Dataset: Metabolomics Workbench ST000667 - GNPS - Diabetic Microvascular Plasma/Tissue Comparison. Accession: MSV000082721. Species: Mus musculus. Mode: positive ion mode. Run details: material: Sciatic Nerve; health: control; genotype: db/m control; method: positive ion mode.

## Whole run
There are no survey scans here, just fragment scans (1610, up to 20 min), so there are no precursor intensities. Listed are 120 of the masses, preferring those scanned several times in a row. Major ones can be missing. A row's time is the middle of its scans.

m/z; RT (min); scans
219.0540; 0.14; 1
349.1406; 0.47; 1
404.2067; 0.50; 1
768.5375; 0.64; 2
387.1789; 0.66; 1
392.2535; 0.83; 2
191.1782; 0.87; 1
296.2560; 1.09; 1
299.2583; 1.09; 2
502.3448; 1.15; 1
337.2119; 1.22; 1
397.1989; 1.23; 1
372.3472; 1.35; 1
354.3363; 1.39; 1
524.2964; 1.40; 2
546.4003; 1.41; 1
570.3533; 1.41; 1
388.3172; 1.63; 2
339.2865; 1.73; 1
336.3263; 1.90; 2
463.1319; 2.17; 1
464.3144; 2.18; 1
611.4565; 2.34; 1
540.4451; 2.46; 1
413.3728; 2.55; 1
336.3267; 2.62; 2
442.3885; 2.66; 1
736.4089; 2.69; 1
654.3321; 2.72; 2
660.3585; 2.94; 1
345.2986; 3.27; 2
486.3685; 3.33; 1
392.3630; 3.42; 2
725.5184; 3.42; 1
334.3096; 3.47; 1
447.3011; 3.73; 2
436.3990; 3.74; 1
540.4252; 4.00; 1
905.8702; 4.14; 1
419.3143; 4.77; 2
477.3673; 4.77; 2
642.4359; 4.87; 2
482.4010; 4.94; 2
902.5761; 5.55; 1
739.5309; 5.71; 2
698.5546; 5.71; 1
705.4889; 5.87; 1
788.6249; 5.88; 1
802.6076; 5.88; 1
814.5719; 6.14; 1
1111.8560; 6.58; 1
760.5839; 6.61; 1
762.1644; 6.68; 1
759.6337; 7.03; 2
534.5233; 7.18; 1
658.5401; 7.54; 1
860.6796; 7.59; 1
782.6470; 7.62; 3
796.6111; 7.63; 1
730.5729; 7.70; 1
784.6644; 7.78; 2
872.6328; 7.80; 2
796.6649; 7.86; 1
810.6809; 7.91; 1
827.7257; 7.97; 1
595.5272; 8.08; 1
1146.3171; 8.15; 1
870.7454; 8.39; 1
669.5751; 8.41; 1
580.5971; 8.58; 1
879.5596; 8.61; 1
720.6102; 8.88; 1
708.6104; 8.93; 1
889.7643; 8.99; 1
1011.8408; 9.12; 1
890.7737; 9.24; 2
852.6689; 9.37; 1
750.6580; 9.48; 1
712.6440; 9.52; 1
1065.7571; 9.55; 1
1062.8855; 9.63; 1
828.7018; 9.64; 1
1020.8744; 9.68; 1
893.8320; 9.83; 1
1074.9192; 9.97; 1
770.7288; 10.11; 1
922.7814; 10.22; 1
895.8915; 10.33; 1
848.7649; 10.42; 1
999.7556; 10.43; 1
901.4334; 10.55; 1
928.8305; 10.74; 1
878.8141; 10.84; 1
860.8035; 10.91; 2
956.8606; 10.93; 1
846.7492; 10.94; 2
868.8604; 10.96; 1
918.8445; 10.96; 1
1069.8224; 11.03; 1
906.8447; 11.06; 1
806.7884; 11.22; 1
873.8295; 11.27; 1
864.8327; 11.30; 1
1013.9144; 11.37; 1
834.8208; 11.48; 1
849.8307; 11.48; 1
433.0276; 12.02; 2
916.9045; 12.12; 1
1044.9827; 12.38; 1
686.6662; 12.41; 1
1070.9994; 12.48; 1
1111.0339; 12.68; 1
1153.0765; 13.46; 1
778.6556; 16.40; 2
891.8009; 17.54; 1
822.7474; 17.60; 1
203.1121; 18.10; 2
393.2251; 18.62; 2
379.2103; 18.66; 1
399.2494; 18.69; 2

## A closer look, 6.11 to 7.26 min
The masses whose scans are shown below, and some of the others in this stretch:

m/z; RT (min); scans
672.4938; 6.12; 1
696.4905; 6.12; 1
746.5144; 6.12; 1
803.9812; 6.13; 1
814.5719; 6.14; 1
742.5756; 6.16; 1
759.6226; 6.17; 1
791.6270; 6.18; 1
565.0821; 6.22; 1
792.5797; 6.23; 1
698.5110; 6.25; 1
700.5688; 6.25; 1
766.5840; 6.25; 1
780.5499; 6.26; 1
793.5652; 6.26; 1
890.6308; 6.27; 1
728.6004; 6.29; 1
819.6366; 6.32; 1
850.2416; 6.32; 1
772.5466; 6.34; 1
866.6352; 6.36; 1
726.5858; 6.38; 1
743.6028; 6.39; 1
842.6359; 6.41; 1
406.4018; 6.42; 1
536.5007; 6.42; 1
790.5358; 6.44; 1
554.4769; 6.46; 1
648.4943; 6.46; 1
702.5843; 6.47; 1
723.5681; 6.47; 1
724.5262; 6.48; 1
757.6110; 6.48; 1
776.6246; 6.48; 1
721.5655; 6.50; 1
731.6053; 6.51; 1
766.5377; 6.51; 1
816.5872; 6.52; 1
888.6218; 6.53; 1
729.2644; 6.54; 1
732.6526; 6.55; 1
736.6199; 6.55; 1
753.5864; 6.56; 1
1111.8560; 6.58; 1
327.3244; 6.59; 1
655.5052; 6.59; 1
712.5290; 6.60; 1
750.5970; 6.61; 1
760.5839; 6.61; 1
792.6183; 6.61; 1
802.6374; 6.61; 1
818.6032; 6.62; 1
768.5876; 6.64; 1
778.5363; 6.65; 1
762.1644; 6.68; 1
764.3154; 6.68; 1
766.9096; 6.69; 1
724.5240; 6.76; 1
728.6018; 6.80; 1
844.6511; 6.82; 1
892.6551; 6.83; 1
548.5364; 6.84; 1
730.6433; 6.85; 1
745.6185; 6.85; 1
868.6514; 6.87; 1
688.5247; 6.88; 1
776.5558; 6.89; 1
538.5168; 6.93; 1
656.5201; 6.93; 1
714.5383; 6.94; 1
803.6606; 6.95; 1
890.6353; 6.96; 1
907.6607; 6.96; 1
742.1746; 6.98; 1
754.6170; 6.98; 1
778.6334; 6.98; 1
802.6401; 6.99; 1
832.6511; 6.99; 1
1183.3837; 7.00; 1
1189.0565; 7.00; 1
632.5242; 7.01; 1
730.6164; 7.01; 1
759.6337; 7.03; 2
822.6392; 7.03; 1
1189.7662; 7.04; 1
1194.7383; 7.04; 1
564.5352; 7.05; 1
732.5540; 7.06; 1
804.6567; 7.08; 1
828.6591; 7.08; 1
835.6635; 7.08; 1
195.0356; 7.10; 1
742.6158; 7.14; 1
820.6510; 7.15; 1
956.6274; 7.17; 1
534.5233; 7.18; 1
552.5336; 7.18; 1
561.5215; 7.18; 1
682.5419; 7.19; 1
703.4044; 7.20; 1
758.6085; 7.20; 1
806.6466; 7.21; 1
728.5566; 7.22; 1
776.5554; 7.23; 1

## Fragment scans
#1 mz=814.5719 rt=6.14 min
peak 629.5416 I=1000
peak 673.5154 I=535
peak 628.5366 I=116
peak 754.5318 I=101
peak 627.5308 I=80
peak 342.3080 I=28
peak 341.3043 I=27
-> Tentatively the lipid PC O-38:6 (C46H82NO7P, [M+Na]+). Another ion of the same compound would help confirm this.

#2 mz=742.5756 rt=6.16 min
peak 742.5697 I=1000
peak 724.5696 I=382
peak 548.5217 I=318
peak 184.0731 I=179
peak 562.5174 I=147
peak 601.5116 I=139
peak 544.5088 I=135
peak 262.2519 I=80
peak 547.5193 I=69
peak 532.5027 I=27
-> Candidate ion formulas, none certain: C42H81NO7P+ 0.15. Losses from the precursor: H2O to 724.5696, C6H12O6 to 562.5174.

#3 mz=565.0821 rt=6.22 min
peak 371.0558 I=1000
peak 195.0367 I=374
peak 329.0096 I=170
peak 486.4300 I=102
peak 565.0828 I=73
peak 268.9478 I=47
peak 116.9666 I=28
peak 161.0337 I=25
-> Candidate ion formulas, none certain: C16H27N2O16P2+ 0.19.

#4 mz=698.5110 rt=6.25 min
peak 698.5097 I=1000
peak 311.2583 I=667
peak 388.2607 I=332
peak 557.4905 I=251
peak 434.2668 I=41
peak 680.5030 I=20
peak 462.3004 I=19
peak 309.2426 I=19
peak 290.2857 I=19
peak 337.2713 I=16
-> Tentatively the lipid PE O-34:4 (C39H72NO7P, [M+H]+).
Annotated peaks: m/z 698.5097 C39H73NO7P+ precursor; m/z 557.4905 C37H65O3+; m/z 434.2668 C21H41NO6P+; m/z 388.2607 C20H39NO4P+; m/z 311.2583 C19H35O3+

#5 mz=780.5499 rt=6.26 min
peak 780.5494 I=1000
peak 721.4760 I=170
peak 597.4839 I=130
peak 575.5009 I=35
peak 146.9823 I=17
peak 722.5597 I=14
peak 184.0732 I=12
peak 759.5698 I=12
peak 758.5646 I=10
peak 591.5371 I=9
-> Probably PC 34:2, C42H80NO8P, as [M+Na]+. Another ion of the same compound would help confirm this.
Annotated peaks: m/z 780.5494 C42H80NNaO8P+ precursor; m/z 721.4760 C39H71NaO8P+ (C3H9N lost); m/z 146.9823 C2H5NaO4P+

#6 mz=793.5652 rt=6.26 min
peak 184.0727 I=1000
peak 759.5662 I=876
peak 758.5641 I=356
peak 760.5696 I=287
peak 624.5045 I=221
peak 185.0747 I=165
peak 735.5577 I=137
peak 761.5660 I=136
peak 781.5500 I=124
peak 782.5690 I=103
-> Best ion formula, uncertain: C41H82N2O10P+. Another ion of the same compound would help confirm this.

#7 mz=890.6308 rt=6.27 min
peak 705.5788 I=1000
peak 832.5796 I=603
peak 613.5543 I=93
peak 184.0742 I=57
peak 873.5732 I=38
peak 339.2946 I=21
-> Tentatively the lipid SHexCer 42:1;O3 (C48H93NO12S, [M+H-H2O]+). This scan alone may not settle the call.
Annotated peaks: m/z 705.5788 C47H77O4+; m/z 613.5543 C41H73O3+

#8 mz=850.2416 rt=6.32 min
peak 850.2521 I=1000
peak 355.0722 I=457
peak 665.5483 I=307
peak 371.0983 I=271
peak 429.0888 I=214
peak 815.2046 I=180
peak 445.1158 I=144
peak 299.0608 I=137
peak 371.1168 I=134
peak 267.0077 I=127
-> Likely siloxane background ion. This scan alone may not settle the call.

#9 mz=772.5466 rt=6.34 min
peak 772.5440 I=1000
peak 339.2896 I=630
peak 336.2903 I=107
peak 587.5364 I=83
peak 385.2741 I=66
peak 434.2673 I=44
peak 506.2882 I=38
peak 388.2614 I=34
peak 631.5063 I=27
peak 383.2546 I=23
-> Tentatively the lipid PS O-36:3 (C42H78NO9P, [M+H]+).
Annotated peaks: m/z 772.5440 C42H79NO9P+ precursor; m/z 631.5063 C36H72O6P+; m/z 506.2882 C24H45NO8P+; m/z 434.2673 C21H41NO6P+; m/z 339.2896 C21H39O3+; m/z 336.2903 C21H38NO2+

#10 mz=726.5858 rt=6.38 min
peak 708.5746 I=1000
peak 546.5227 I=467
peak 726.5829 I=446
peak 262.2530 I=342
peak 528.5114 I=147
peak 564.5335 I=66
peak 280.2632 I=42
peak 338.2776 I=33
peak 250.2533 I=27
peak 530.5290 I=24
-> Probably HexCer 36:2;O2, C42H79NO8, as [M+H]+.
Annotated peaks: m/z 726.5829 C42H80NO8+ precursor; m/z 708.5746 C42H78NO7+ (H2O lost); m/z 564.5335 C36H70NO3+; m/z 546.5227 C36H68NO2+; m/z 280.2632 C18H34NO+; m/z 262.2530 C18H32N+

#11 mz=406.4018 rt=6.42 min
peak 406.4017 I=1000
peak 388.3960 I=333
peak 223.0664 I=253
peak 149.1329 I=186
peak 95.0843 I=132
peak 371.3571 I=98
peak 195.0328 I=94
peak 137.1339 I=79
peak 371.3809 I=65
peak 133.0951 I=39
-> Losses from the precursor: H2O to 388.3960. Small ions: 149.1329 C11H17+, 137.1339 C10H17+.

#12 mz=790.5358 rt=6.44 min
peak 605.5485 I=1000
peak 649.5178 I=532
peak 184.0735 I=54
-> Best ion formula, uncertain: C45H77NO8P+.
Annotated peaks: m/z 184.0735 C5H15NO4P+

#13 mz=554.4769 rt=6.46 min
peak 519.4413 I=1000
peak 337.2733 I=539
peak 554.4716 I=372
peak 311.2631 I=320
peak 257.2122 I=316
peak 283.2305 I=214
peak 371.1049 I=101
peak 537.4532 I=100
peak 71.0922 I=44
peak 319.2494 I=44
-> Composition C33H64NO5+; not identified further.
Annotated peaks: m/z 537.4532 C33H61O5+ (NH3 lost); m/z 519.4413 C33H59O4+ (H2O + NH3 lost); m/z 337.2733 C21H37O3+; m/z 319.2494 C17H35O5+; m/z 257.2122 C15H29O3+

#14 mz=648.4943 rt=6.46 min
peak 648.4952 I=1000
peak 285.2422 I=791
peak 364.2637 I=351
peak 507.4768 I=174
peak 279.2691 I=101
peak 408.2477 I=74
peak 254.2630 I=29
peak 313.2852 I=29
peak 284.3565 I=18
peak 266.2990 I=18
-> Ion C35H71NO7P+, likely [M+H]+ of C35H70NO7P; structure open. Likely class: Glycerophospholipids.
Annotated peaks: m/z 648.4952 C35H71NO7P+ precursor; m/z 507.4768 C33H63O3+; m/z 364.2637 C18H39NO4P+; m/z 285.2422 C17H33O3+; m/z 279.2691 C19H35O+

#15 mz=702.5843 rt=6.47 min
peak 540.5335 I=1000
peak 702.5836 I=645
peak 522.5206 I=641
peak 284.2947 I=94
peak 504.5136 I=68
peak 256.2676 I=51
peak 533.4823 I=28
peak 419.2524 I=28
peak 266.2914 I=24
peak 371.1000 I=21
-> Probably HexCer 34:0;O2, C40H79NO8, as [M+H]+.
Annotated peaks: m/z 702.5836 C40H80NO8+ precursor; m/z 540.5335 C34H70NO3+; m/z 504.5136 C34H66NO+; m/z 284.2947 C18H38NO+

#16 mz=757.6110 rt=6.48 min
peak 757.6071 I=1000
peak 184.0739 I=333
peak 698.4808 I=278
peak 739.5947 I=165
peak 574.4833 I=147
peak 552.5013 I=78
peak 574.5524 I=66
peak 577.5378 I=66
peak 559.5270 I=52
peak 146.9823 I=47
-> Lipid SM 38:2;O2 (C43H85N2O6P, [M+H]+); chains and positions are not fixed.
Annotated peaks: m/z 184.0739 C5H15NO4P+

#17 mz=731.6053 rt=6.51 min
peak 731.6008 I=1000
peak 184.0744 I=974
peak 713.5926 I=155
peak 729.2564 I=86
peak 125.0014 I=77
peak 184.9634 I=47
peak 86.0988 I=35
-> sphingomyelin; SM 36:1;O2; C41H83N2O6P; [M+H]+.
Annotated peaks: m/z 731.6008 C41H84N2O6P+ precursor; m/z 713.5926 C41H82N2O5P+ (H2O lost); m/z 125.0014 C2H6O4P+

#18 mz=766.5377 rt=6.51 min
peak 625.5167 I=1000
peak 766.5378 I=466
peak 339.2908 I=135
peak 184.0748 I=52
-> Composition C43H77NO8P+; not identified further.

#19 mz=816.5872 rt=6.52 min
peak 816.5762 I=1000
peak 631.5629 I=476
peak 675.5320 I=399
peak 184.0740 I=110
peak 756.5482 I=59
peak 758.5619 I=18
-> Ion C48H83NO7P+, likely [M+H]+ of C48H82NO7P; structure open. This scan alone may not settle the call.
Annotated peaks: m/z 184.0740 C5H15NO4P+

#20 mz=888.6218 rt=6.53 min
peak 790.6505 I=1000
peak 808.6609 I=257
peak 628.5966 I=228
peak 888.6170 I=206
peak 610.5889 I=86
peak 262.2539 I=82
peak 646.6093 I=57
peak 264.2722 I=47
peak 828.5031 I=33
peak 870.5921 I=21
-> Tentatively the lipid SHexCer 42:3;O2 (C48H89NO11S, [M+H]+).
Annotated peaks: m/z 888.6170 C48H90NO11S+ precursor; m/z 808.6609 C48H90NO8+ (SO3 lost); m/z 790.6505 C48H88NO7+ (H2O4S lost); m/z 610.5889 C42H76NO+; m/z 262.2539 C18H32N+

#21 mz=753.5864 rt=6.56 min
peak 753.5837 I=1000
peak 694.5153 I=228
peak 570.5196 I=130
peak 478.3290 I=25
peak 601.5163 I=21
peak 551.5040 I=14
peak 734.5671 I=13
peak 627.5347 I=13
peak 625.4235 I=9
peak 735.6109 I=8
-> Appears at about the same time as scan 17, and the two masses fit one molecule, C41H83N2O6P, as [M+H]+ there and [M+Na]+ here. The ion is then C41H83N2NaO6P+.
Annotated peaks: m/z 753.5837 C41H83N2NaO6P+ precursor; m/z 694.5153 C38H74NNaO6P+ (C3H9N lost)

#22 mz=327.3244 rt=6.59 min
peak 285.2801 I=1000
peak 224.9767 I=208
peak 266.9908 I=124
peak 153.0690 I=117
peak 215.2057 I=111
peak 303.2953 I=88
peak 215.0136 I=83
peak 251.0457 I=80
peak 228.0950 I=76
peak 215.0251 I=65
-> Best ion formula, uncertain: C21H43O2+. This scan alone may not settle the call.
Annotated peaks: m/z 285.2801 C18H37O2+ (C3H6 lost)
Candidates for C21H42O2 [M+H]+, with the chance of each: propyl octadecanoate, CCCCCCCCCCCCCCCCCC(=O)OCCC, p=13%; propan-2-yl octadecanoate, CCCCCCCCCCCCCCCCCC(=O)OC(C)C, p=7%; other, p=80%

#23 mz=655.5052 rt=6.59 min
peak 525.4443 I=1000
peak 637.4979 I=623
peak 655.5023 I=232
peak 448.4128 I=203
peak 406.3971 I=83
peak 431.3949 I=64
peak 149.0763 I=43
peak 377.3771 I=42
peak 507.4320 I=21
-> Best ion formula, uncertain: C37H71N2O5S+.
Annotated peaks: m/z 655.5023 C37H71N2O5S+ precursor; m/z 637.4979 C37H69N2O4S+ (H2O lost); m/z 448.4128 C29H54NO2+; m/z 431.3949 C26H55O2S+; m/z 377.3771 C26H49O+

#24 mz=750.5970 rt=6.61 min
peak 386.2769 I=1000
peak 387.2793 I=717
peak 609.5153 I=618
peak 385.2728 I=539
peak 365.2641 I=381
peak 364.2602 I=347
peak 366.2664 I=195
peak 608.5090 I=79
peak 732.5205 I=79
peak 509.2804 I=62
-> Candidate ion formulas, none certain: C41H85NO8P+ 0.60. If right, neutral C41H84NO8P, [M+H]+. Under C41H85NO8P+: assigned product ions: 366.2664 C21H36NO4+, 364.2602 C18H39NO4P+.

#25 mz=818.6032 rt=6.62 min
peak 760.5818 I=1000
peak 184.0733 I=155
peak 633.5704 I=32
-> Probably PC O-40:7, C48H84NO7P, as [M+H]+.
Annotated peaks: m/z 184.0733 C5H15NO4P+

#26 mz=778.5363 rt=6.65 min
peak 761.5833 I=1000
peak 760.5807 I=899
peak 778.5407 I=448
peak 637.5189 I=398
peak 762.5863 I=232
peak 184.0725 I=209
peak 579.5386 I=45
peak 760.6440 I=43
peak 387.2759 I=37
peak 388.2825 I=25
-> Composition C44H77NO8P+; not identified further. Much of the strong signal is not assigned to this ion.

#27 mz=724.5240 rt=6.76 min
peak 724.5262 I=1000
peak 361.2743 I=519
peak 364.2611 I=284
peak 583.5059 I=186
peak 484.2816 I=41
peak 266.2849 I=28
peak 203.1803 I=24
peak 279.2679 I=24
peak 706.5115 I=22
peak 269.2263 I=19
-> Tentatively the lipid PE O-36:5 (C41H74NO7P, [M+H]+).
Annotated peaks: m/z 724.5262 C41H75NO7P+ precursor; m/z 583.5059 C39H67O3+; m/z 484.2816 C25H43NO6P+; m/z 361.2743 C23H37O3+; m/z 279.2679 C19H35O+; m/z 266.2849 C18H36N+; m/z 203.1803 C15H23+

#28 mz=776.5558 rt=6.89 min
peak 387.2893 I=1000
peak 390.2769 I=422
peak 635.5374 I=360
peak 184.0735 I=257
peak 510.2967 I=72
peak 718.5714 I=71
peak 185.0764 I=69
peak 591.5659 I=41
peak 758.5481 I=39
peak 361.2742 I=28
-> Composition C45H79NO7P+; not identified further.
Annotated peaks: m/z 510.2967 C27H45NO6P+; m/z 387.2893 C25H39O3+; m/z 184.0735 C5H15NO4P+

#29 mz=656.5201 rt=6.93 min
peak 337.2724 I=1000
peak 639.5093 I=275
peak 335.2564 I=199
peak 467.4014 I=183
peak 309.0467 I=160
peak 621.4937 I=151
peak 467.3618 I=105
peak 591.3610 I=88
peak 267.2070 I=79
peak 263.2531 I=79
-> Ion C41H70NO5+, likely [M+NH4]+ of C41H66O5; structure open.
Annotated peaks: m/z 621.4937 C41H65O4+ (H2O + NH3 lost); m/z 337.2724 C21H37O3+; m/z 335.2564 C21H35O3+

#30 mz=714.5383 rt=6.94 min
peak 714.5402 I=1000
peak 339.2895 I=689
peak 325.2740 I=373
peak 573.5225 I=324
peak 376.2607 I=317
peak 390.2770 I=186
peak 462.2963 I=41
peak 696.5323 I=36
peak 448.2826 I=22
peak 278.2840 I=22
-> Best ion formula, uncertain: C40H77NO7P+.
Annotated peaks: m/z 714.5402 C40H77NO7P+ precursor; m/z 696.5323 C40H75NO6P+ (H2O lost); m/z 573.5225 C38H69O3+; m/z 462.2963 C23H45NO6P+; m/z 376.2607 C19H39NO4P+; m/z 339.2895 C21H39O3+; m/z 325.2740 C20H37O3+

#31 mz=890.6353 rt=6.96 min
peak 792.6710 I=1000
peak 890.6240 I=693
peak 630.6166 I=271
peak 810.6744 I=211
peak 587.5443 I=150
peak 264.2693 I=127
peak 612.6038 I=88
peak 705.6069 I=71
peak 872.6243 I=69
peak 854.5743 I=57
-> Tentatively the lipid SHexCer 42:2;O2 (C48H91NO11S, [M+H]+).
Annotated peaks: m/z 872.6243 C48H90NO10S+ (H2O lost); m/z 792.6710 C48H90NO7+ (H2O4S lost); m/z 630.6166 C42H80NO2+; m/z 612.6038 C42H78NO+; m/z 264.2693 C18H34N+

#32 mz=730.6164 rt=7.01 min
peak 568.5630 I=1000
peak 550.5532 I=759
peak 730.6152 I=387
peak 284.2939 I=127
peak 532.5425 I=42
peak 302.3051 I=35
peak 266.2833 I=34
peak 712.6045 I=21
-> Probably HexCer 36:0;O2, C42H83NO8, as [M+H]+.
Annotated peaks: m/z 730.6152 C42H84NO8+ precursor; m/z 568.5630 C36H74NO3+; m/z 550.5532 C36H72NO2+; m/z 532.5425 C36H70NO+; m/z 284.2939 C18H38NO+

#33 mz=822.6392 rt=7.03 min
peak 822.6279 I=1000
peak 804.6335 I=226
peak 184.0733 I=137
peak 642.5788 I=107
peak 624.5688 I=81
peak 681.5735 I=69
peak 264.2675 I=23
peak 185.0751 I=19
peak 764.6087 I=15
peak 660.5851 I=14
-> Tentatively the lipid PC O-40:5 (C48H88NO7P, [M+H]+). This scan alone may not settle the call.
Annotated peaks: m/z 804.6335 C48H87NO6P+ (H2O lost); m/z 264.2675 C18H34N+; m/z 184.0733 C5H15NO4P+

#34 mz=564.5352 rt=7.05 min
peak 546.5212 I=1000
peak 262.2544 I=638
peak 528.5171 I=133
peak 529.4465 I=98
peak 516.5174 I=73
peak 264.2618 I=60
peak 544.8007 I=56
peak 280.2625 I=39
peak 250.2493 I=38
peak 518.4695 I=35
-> Tentatively the lipid Cer 36:2;O2 (C36H69NO3, [M+H]+).
Annotated peaks: m/z 546.5212 C36H68NO2+ (H2O lost); m/z 528.5171 C36H66NO+ (2 H2O lost); m/z 516.5174 C35H66NO+ (CH4O2 lost); m/z 262.2544 C18H32N+

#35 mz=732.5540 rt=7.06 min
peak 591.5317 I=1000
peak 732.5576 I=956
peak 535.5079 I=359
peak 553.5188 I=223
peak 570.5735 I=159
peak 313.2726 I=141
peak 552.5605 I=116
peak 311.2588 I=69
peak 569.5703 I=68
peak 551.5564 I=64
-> Composition C40H79NO8P+; not identified further.
Annotated peaks: m/z 732.5576 C40H79NO8P+ precursor; m/z 553.5188 C35H69O4+; m/z 535.5079 C35H67O3+; m/z 313.2726 C19H37O3+; m/z 311.2588 C19H35O3+

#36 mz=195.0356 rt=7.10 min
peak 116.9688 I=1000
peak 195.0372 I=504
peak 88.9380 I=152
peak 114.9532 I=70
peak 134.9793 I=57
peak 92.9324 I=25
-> Likely inorganic or metal-containing ion.

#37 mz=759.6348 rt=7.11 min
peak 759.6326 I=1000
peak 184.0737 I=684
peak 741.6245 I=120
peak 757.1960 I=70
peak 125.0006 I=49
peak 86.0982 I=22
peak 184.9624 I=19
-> SM 38:1;O2, C43H87N2O6P, [M+H]+; sphingomyelin by its class-specific fragments.
Annotated peaks: m/z 759.6326 C43H88N2O6P+ precursor; m/z 741.6245 C43H86N2O5P+ (H2O lost); m/z 184.0737 C5H15NO4P+; m/z 125.0006 C2H6O4P+

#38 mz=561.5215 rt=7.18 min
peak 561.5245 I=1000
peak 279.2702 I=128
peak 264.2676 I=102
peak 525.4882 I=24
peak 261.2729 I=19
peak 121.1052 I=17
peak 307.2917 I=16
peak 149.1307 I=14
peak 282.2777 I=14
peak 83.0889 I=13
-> No confident match or formula.

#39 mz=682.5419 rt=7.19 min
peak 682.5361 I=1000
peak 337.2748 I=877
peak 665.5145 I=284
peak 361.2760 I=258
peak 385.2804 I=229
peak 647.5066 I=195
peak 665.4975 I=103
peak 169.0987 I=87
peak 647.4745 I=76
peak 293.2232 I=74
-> Composition C43H72NO5+; not identified further.
Annotated peaks: m/z 682.5361 C43H72NO5+ precursor; m/z 665.5145 C43H69O5+ (NH3 lost); m/z 647.5066 C43H67O4+ (H2O + NH3 lost); m/z 361.2760 C23H37O3+; m/z 337.2748 C21H37O3+

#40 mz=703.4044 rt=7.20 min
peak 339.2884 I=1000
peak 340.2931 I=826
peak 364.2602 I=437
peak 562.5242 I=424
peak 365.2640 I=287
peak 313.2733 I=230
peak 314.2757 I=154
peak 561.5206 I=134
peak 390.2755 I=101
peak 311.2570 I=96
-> Level 4: C46H52F2N2O2 | [M+H]+.
Annotated peaks: m/z 339.2884 C22H37F2+; m/z 313.2733 C20H35F2+; m/z 311.2570 C20H33F2+

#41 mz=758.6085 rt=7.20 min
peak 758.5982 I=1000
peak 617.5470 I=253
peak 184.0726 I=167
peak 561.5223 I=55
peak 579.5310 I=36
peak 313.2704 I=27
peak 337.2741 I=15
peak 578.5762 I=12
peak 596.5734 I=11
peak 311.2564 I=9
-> Ion C43H85NO7P+, likely [M+H]+ of C43H84NO7P; structure open.
Annotated peaks: m/z 596.5734 C41H74NO+; m/z 337.2741 C21H37O3+; m/z 184.0726 C5H15NO4P+

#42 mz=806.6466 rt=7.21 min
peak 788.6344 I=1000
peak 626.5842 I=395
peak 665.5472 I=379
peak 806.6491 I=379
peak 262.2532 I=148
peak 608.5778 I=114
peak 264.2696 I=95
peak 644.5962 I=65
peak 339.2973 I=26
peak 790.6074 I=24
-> Best ion formula, uncertain: C48H88NO8+.

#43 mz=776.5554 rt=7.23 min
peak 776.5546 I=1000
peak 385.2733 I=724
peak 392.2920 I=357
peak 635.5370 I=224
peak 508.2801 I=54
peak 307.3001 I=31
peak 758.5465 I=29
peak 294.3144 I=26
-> Tentatively the lipid PE O-40:7 (C45H78NO7P, [M+H]+).
Annotated peaks: m/z 776.5546 C45H79NO7P+ precursor; m/z 508.2801 C27H43NO6P+; m/z 392.2920 C20H43NO4P+; m/z 307.3001 C21H39O+

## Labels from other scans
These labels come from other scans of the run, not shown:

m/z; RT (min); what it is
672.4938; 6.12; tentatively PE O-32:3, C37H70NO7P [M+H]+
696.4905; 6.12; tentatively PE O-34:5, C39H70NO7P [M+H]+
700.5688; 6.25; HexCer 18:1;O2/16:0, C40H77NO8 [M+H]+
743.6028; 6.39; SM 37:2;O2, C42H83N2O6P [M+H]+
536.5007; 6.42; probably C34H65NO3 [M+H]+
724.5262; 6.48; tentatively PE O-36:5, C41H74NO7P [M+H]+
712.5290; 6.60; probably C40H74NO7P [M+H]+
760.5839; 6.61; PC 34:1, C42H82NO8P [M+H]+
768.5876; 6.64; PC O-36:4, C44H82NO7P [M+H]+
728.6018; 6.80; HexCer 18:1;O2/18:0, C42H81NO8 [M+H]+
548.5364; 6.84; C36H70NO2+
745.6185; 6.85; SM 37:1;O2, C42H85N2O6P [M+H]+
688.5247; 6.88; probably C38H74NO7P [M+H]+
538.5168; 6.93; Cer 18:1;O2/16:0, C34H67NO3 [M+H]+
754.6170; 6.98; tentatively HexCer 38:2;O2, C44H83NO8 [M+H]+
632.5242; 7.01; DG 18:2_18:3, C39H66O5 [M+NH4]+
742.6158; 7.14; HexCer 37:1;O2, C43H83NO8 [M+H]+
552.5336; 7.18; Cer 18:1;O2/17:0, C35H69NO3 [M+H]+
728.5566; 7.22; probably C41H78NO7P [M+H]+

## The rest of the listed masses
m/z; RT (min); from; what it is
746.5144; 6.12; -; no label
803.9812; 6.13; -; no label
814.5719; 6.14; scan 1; tentatively PC O-38:6, C46H82NO7P [M+Na]+
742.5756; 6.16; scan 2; no label
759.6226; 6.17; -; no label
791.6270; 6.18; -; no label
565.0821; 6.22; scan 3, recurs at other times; no label (perhaps background, or a peak's tail)
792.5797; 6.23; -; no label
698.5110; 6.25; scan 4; tentatively PE O-34:4, C39H72NO7P [M+H]+
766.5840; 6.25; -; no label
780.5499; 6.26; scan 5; likely PC 34:2, C42H80NO8P [M+Na]+
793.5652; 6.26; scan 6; tentatively C41H82N2O10P+
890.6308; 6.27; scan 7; tentatively SHexCer 42:1;O3, C48H93NO12S [M+H-H2O]+
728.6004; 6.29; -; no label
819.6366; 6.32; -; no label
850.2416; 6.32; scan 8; probably a siloxane background ion
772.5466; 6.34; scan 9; tentatively PS O-36:3, C42H78NO9P [M+H]+
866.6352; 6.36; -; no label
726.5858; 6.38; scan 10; likely HexCer 36:2;O2, C42H79NO8 [M+H]+
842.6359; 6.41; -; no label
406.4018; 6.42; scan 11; no label
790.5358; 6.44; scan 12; tentatively C45H77NO8P+
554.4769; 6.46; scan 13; C33H64NO5+
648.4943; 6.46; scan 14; probably C35H70NO7P [M+H]+
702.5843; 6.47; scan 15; likely HexCer 34:0;O2, C40H79NO8 [M+H]+
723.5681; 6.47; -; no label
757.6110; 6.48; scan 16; SM 38:2;O2, C43H85N2O6P [M+H]+
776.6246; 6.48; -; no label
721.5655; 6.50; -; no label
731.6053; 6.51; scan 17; SM 36:1;O2, C41H83N2O6P [M+H]+
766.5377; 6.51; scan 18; probably C43H77NO8P+
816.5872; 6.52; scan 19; probably C48H82NO7P [M+H]+
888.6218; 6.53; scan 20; tentatively SHexCer 42:3;O2, C48H89NO11S [M+H]+
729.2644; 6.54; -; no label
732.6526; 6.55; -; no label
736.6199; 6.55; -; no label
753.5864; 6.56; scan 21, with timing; probably [M+Na]+ of the molecule that gives 731.6053 (SM 36:1;O2)
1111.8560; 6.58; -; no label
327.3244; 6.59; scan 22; tentatively C21H43O2+
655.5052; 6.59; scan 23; tentatively C37H71N2O5S+
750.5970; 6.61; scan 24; no label
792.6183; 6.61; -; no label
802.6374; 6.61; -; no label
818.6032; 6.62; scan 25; likely PC O-40:7, C48H84NO7P [M+H]+
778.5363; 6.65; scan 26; probably C44H77NO8P+ (the spectrum may be mixed)
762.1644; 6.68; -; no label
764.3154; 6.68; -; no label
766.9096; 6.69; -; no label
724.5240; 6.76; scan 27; tentatively PE O-36:5, C41H74NO7P [M+H]+
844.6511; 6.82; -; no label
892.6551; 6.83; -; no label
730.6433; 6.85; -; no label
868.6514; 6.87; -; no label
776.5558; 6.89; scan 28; C45H79NO7P+
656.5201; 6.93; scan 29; probably C41H66O5 [M+NH4]+
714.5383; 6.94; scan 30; tentatively C40H77NO7P+
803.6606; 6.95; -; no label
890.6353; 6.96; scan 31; tentatively SHexCer 42:2;O2, C48H91NO11S [M+H]+
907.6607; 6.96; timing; probably [M+NH4]+ of the molecule that gives 890.6353 (tentatively SHexCer 42:2;O2)
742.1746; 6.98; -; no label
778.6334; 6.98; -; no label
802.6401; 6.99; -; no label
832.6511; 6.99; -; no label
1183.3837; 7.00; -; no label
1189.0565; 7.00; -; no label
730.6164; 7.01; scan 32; likely HexCer 36:0;O2, C42H83NO8 [M+H]+
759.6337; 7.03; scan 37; SM 38:1;O2, C43H87N2O6P [M+H]+
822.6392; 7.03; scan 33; tentatively PC O-40:5, C48H88NO7P [M+H]+
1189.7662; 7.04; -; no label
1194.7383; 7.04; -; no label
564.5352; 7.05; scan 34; tentatively Cer 36:2;O2, C36H69NO3 [M+H]+
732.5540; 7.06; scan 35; C40H79NO8P+
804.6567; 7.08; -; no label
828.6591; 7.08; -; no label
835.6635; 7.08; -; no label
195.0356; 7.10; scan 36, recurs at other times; probably an inorganic or metal-containing ion (perhaps background, or a peak's tail)
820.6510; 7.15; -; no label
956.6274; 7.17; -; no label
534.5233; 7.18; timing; probably [M+H-H2O]+ of the molecule that gives 552.5336 (Cer 18:1;O2/17:0)
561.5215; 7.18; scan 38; no label
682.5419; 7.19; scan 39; C43H72NO5+
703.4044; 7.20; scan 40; probably C46H52F2N2O2 [M+H]+
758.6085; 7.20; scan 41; probably C43H84NO7P [M+H]+
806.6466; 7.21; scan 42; tentatively C48H88NO8+
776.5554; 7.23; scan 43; tentatively PE O-40:7, C45H78NO7P [M+H]+

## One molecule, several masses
- At 6.51 min, 2 masses probably come from one molecule, SM 36:1;O2 (C41H83N2O6P): 731.6053 [M+H]+ and 753.5864 [M+Na]+.
- At 6.96 min, 2 masses probably come from one molecule, tentatively SHexCer 42:2;O2 (C48H91NO11S): 890.6353 [M+H]+ and 907.6607 [M+NH4]+.
- At 7.18 min, 2 masses probably come from one molecule, Cer 18:1;O2/17:0 (C35H69NO3): 552.5336 [M+H]+ and 534.5233 [M+H-H2O]+.